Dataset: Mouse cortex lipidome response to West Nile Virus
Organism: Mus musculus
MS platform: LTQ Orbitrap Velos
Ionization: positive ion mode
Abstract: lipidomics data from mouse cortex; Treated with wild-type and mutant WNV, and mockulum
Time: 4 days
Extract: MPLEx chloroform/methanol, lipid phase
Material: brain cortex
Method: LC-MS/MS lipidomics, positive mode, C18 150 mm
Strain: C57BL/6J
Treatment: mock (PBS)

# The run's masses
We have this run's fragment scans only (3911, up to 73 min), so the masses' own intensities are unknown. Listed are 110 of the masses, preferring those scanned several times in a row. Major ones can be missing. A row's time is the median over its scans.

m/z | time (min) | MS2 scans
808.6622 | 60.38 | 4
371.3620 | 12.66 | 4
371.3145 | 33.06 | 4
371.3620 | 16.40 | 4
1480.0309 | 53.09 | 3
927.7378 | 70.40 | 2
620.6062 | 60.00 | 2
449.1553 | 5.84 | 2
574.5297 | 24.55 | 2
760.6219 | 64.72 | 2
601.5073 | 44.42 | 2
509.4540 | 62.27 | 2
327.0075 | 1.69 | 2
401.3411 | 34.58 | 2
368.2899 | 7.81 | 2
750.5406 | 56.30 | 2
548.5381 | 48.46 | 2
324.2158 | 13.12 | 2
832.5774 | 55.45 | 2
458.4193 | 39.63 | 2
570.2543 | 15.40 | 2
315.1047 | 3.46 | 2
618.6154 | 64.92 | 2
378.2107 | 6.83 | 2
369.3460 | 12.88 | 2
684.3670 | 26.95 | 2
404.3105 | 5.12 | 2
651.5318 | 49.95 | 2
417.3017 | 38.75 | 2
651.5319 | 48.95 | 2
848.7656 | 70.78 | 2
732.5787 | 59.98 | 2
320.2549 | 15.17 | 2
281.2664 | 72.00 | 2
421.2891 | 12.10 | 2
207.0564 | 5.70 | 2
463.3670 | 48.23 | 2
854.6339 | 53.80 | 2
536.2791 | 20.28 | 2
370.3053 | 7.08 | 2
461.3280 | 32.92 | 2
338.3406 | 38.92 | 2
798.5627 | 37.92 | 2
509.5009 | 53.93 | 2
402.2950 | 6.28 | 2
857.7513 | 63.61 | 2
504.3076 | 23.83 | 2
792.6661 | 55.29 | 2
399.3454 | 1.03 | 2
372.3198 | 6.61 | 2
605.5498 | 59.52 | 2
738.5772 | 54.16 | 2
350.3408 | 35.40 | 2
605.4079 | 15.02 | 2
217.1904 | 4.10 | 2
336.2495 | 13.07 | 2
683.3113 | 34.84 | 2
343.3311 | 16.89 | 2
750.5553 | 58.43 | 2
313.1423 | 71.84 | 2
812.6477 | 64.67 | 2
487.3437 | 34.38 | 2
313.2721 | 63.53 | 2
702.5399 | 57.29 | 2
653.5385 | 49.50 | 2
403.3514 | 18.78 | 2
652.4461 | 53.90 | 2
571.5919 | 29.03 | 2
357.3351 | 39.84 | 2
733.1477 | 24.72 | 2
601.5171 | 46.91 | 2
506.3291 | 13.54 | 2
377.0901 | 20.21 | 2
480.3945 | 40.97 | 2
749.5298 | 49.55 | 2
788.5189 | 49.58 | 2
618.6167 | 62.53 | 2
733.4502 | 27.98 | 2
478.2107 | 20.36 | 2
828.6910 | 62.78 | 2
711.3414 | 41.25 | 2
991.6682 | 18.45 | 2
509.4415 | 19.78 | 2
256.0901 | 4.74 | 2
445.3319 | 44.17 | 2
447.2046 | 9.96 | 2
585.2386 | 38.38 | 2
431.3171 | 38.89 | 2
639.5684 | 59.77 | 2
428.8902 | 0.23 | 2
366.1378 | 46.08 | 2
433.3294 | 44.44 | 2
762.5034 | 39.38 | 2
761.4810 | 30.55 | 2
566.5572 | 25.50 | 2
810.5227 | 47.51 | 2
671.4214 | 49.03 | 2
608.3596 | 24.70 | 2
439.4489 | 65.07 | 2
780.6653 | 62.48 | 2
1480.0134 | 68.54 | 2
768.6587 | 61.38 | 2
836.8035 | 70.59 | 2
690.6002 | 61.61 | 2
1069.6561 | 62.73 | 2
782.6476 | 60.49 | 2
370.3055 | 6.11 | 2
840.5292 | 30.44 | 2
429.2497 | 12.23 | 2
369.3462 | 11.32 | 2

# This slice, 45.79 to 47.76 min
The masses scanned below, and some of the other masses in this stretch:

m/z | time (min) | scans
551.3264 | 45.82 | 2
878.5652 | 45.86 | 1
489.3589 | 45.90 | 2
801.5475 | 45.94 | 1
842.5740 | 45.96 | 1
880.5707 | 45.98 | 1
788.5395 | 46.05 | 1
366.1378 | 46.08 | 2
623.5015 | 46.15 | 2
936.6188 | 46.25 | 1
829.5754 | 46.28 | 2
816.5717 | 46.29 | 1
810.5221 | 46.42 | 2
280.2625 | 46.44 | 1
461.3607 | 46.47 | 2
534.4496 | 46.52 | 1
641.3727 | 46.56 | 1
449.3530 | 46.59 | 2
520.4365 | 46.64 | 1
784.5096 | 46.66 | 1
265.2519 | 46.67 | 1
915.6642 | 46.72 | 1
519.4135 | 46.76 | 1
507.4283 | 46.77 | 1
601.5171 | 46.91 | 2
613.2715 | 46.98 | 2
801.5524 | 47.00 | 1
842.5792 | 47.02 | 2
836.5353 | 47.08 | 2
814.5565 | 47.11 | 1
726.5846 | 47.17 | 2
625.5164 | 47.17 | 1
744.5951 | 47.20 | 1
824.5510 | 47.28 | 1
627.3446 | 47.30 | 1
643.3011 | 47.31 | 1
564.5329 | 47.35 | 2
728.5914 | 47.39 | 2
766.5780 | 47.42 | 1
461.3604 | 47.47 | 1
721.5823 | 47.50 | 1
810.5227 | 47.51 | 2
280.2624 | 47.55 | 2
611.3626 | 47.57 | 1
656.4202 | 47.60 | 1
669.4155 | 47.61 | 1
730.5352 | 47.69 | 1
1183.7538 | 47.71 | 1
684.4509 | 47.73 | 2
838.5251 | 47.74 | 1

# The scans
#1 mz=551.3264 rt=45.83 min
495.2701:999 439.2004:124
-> The ion is C34H48O4P+. A better scan would help confirm this.

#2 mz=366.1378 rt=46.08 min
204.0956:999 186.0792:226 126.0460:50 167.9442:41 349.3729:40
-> The ion is C14H24NO10+. A better scan would help confirm this. Some main peaks are unassigned, so the spectrum may be mixed.

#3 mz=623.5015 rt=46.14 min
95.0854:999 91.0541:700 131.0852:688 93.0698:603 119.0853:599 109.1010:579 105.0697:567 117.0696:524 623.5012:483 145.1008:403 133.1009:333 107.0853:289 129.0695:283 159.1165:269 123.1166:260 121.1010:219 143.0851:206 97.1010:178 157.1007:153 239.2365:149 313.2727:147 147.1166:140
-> Ion C41H67O4+, likely [M+H-H2O]+ of C41H68O5; structure open. Likely class: Glycerolipids.
Peak assignments:
623.5012 = precursor
313.2727 = C19H37O3+
239.2365 = C16H31O+
159.1165 = C12H15+
157.1007 = C12H13+
147.1166 = C11H15+
145.1008 = C11H13+
143.0851 = C11H11+
133.1009 = C10H13+
131.0852 = C10H11+
129.0695 = C10H9+
123.1166 = C9H15+
121.1010 = C9H13+
119.0853 = C9H11+
117.0696 = C9H9+
109.1010 = C8H13+
107.0853 = C8H11+
105.0697 = C8H9+
97.1010 = C7H13+
95.0854 = C7H11+
93.0698 = C7H9+
91.0541 = C7H7+

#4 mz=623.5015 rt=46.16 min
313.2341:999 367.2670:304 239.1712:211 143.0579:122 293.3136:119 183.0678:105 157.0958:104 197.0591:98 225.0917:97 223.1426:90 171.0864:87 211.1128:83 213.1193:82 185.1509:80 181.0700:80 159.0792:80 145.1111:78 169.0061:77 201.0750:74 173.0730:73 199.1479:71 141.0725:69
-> The ion is C41H67O4+. A better scan would help confirm this. Some main peaks are unassigned, so the spectrum may be mixed.

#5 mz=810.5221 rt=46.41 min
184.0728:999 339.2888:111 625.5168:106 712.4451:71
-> Ion C44H77NO10P+, likely [M+H]+ of C44H76NO10P; structure open. Likely class: Glycerophospholipids.
Peak assignments:
339.2888 = C21H39O3+
184.0728 = C5H15NO4P+

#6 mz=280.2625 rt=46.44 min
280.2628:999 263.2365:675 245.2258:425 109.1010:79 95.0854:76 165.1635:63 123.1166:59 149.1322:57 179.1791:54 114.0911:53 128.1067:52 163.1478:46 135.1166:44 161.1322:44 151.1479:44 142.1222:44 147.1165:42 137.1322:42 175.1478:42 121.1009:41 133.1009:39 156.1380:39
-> The ion is C18H34NO+. Likely class: Fatty Acyls.
Peak assignments:
280.2628 = precursor
263.2365 = C18H31O+
245.2258 = C18H29+
179.1791 = C13H23+
165.1635 = C12H21+
163.1478 = C12H19+
156.1380 = C9H18NO+
151.1479 = C11H19+
149.1322 = C11H17+
147.1165 = C11H15+
142.1222 = C8H16NO+
137.1322 = C10H17+
135.1166 = C10H15+
133.1009 = C10H13+
128.1067 = C7H14NO+
123.1166 = C9H15+
121.1009 = C9H13+
114.0911 = C6H12NO+
109.1010 = C8H13+
95.0854 = C7H11+

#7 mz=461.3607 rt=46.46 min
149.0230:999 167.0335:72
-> Ion C29H49O4+, likely [M+H]+ of C29H48O4; structure open. Likely class: Benzene and substituted derivatives.
Peak assignments:
167.0335 = C8H7O4+
149.0230 = C8H5O3+
Chance of each structure for C29H48O4 [M+H]+:
1-O-decyl 2-O-undecyl benzene-1,2-dicarboxylate, CCCCCCCCCCCOC(=O)c1ccccc1C(=O)OCCCCCCCCCC 0.16
2-henicosoxycarbonylbenzoic acid, CCCCCCCCCCCCCCCCCCCCCOC(=O)c1ccccc1C(=O)O 0.10
2-O-heptan-2-yl 1-O-tetradecyl benzene-1,2-dicarboxylate, CCCCCCCCCCCCCCOC(=O)c1ccccc1C(=O)OC(C)CCCCC 0.03
none of these 0.71

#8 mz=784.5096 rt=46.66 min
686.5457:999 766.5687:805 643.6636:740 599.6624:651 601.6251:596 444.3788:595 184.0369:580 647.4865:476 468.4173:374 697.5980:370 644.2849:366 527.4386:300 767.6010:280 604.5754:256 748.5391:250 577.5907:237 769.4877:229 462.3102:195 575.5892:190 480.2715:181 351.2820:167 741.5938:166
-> Ion formula probably C42H75NO10P+.

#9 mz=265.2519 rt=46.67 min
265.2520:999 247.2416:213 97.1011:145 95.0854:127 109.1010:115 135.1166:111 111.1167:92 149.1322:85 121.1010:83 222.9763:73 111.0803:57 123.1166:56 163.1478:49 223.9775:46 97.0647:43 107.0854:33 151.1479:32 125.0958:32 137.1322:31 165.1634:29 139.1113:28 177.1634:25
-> The ion is C18H33O+. Likely class: Fatty Acyls.
Peak assignments:
265.2520 = precursor
247.2416 = C18H31+
177.1634 = C13H21+
165.1634 = C12H21+
163.1478 = C12H19+
151.1479 = C11H19+
149.1322 = C11H17+
139.1113 = C9H15O+
137.1322 = C10H17+
135.1166 = C10H15+
125.0958 = C8H13O+
123.1166 = C9H15+
121.1010 = C9H13+
111.1167 = C8H15+
111.0803 = C7H11O+
109.1010 = C8H13+
107.0854 = C8H11+
97.1011 = C7H13+
97.0647 = C6H9O+
95.0854 = C7H11+

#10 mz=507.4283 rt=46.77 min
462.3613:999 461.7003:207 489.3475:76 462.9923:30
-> Ranked ion formulas (unconfirmed): C34H55N2O+, score 0.16. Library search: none.

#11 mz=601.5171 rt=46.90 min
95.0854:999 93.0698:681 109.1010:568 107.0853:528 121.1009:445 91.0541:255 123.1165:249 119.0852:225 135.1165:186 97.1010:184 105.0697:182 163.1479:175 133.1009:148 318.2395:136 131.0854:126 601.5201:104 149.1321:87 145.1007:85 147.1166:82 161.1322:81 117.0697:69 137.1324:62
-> Ion C39H69O4+, likely [M+H-H2O]+ of C39H70O5; structure open. Likely class: Glycerolipids.
Peak assignments:
601.5201 = precursor
163.1479 = C12H19+
161.1322 = C12H17+
149.1321 = C11H17+
147.1166 = C11H15+
145.1007 = C11H13+
137.1324 = C10H17+
135.1165 = C10H15+
133.1009 = C10H13+
131.0854 = C10H11+
123.1165 = C9H15+
121.1009 = C9H13+
119.0852 = C9H11+
117.0697 = C9H9+
109.1010 = C8H13+
107.0853 = C8H11+
105.0697 = C8H9+
97.1010 = C7H13+
95.0854 = C7H11+
93.0698 = C7H9+
91.0541 = C7H7+

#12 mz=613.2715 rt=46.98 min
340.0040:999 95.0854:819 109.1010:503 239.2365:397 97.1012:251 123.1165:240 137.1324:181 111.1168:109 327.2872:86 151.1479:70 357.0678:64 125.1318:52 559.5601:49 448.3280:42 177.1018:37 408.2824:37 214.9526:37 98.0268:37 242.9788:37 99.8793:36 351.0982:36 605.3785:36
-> Small ions: 151.1479 C11H19+, 137.1324 C10H17+, 125.1318 C9H17+, 123.1165 C9H15+, 111.1168 C8H15+, 109.1010 C8H13+, 97.1012 C7H13+, 95.0854 C7H11+. Formula: undetermined. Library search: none.

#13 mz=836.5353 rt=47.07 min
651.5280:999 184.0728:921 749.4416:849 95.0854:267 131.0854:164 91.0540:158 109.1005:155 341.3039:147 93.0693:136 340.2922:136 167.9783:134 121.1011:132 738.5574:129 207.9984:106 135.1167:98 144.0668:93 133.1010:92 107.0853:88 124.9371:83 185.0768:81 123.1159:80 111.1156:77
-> Precursor loses H3PO4 to 738.5574. Small ions: 135.1167 C10H15+, 133.1010 C10H13+, 131.0854 C10H11+, 123.1159 C9H15+, 121.1011 C9H13+, 109.1005 C8H13+, 107.0853 C8H11+, 95.0854 C7H11+, 93.0693 C7H9+, 91.0540 C7H7+. Formula: undetermined. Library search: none.

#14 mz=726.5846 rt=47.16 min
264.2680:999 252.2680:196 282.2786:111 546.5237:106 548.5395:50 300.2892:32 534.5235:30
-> HexCer 18:1;O2/18:1, C42H79NO8, [M+H]+; hexosylceramide by its class-specific fragments.
Peak assignments:
548.5395 = C36H70NO2+
546.5237 = C36H68NO2+
282.2786 = C18H36NO+
264.2680 = C18H34N+
252.2680 = C17H34N+

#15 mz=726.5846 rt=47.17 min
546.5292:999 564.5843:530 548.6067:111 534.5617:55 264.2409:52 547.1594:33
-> Ion formula probably C42H80NO8+.

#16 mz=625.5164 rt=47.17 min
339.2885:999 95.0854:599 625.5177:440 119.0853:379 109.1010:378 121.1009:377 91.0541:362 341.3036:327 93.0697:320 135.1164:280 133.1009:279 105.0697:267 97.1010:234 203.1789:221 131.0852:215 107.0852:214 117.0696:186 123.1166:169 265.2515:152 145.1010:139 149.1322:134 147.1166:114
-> Ion C41H69O4+, likely [M+H-H2O]+ of C41H70O5; structure open. Likely class: Glycerolipids.
Peak assignments:
625.5177 = precursor
341.3036 = C21H41O3+
339.2885 = C21H39O3+
265.2515 = C18H33O+
203.1789 = C15H23+
149.1322 = C11H17+
147.1166 = C11H15+
145.1010 = C11H13+
135.1164 = C10H15+
133.1009 = C10H13+
131.0852 = C10H11+
123.1166 = C9H15+
121.1009 = C9H13+
119.0853 = C9H11+
117.0696 = C9H9+
109.1010 = C8H13+
107.0852 = C8H11+
105.0697 = C8H9+
97.1010 = C7H13+
95.0854 = C7H11+
93.0697 = C7H9+
91.0541 = C7H7+

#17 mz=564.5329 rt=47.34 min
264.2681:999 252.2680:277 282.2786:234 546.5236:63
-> Fragments are those of a ceramide. Mass fits Cer 18:1;O2/18:1, C36H69NO3, as [M+H]+.
Peak assignments:
546.5236 = C36H68NO2+
282.2786 = C18H36NO+
264.2681 = C18H34N+
252.2680 = C17H34N+

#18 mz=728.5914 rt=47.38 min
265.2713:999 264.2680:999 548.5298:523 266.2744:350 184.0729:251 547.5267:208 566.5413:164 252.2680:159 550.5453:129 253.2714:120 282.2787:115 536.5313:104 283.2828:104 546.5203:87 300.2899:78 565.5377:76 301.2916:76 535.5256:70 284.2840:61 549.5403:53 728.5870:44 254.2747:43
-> Precursor loses C6H10O5 to 566.5413, C6H12O6 to 548.5298. Formula: undetermined. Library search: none.

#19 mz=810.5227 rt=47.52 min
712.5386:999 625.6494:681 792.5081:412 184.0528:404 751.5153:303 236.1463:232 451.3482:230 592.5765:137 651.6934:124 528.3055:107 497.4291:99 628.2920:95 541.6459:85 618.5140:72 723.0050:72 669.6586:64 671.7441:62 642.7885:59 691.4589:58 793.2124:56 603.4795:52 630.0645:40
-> Ion C44H77NO10P+, likely [M+H]+ of C44H76NO10P; structure open. Likely class: Glycerophospholipids. A better scan would help confirm this.
Peak assignments:
751.5153 = C42H74NO8P+•
691.4589 = C43H63O7+

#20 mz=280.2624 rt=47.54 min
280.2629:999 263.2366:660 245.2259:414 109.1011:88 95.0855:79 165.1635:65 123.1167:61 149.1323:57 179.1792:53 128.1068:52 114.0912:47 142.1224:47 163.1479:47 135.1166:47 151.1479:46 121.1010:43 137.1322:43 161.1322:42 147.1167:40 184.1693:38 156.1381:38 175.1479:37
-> The ion is C18H34NO+. Likely class: Fatty Acyls.
Peak assignments:
280.2629 = precursor
263.2366 = C18H31O+
245.2259 = C18H29+
184.1693 = C11H22NO+
179.1792 = C13H23+
165.1635 = C12H21+
163.1479 = C12H19+
156.1381 = C9H18NO+
151.1479 = C11H19+
149.1323 = C11H17+
147.1167 = C11H15+
142.1224 = C8H16NO+
137.1322 = C10H17+
135.1166 = C10H15+
128.1068 = C7H14NO+
123.1167 = C9H15+
121.1010 = C9H13+
114.0912 = C6H12NO+
109.1011 = C8H13+
95.0855 = C7H11+

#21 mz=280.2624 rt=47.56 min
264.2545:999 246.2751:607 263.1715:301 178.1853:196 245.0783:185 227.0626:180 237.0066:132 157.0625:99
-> Ion formula probably C18H34NO+. Some main peaks are unassigned, so the spectrum may be mixed.

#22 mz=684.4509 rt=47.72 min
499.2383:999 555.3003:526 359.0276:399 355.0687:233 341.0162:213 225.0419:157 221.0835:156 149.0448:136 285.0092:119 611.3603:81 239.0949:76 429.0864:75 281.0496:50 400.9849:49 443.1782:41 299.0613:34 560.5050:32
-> Likely siloxane background ion.

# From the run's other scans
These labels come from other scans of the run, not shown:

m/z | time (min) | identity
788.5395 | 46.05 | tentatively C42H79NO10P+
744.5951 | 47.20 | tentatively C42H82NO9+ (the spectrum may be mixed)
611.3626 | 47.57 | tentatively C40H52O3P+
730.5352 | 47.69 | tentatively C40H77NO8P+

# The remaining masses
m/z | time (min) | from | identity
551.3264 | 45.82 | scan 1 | probably C34H48O4P+
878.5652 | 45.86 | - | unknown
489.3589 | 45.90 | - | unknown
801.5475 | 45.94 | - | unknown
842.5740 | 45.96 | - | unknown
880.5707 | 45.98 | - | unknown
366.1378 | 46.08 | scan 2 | probably C14H24NO10+ (the spectrum may be mixed)
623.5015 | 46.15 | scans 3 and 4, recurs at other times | probably C41H68O5 [M+H-H2O]+ (perhaps background, or a peak's tail)
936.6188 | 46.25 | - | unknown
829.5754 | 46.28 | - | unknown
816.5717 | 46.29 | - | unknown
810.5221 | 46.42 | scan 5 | probably C44H76NO10P [M+H]+
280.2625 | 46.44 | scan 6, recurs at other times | C18H34NO+ (perhaps background, or a peak's tail)
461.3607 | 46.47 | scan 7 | probably C29H48O4 [M+H]+
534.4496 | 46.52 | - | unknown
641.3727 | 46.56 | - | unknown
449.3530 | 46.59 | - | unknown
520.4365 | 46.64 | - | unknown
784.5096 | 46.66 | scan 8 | tentatively C42H75NO10P+
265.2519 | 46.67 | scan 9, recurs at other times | C18H33O+ (perhaps background, or a peak's tail)
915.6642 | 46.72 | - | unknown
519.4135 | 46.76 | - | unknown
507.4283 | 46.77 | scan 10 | unknown
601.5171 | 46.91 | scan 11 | probably C39H70O5 [M+H-H2O]+
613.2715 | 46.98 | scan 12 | unknown
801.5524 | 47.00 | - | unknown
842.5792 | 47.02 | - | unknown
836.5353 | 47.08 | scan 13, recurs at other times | unknown (perhaps background, or a peak's tail)
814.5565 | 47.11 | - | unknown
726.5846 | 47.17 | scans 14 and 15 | HexCer 18:1;O2/18:1, C42H79NO8 [M+H]+
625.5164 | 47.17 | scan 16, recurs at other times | probably C41H70O5 [M+H-H2O]+ (perhaps background, or a peak's tail)
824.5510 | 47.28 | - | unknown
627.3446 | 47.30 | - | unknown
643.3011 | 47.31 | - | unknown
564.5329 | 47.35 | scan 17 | Cer 18:1;O2/18:1, C36H69NO3 [M+H]+
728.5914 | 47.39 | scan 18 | unknown
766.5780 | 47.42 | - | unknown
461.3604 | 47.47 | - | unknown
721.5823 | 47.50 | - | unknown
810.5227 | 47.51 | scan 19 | probably C44H76NO10P [M+H]+
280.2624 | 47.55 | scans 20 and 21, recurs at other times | C18H34NO+ (perhaps background, or a peak's tail)
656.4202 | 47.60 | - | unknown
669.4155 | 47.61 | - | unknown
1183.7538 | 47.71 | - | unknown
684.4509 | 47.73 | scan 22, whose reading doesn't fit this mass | unknown
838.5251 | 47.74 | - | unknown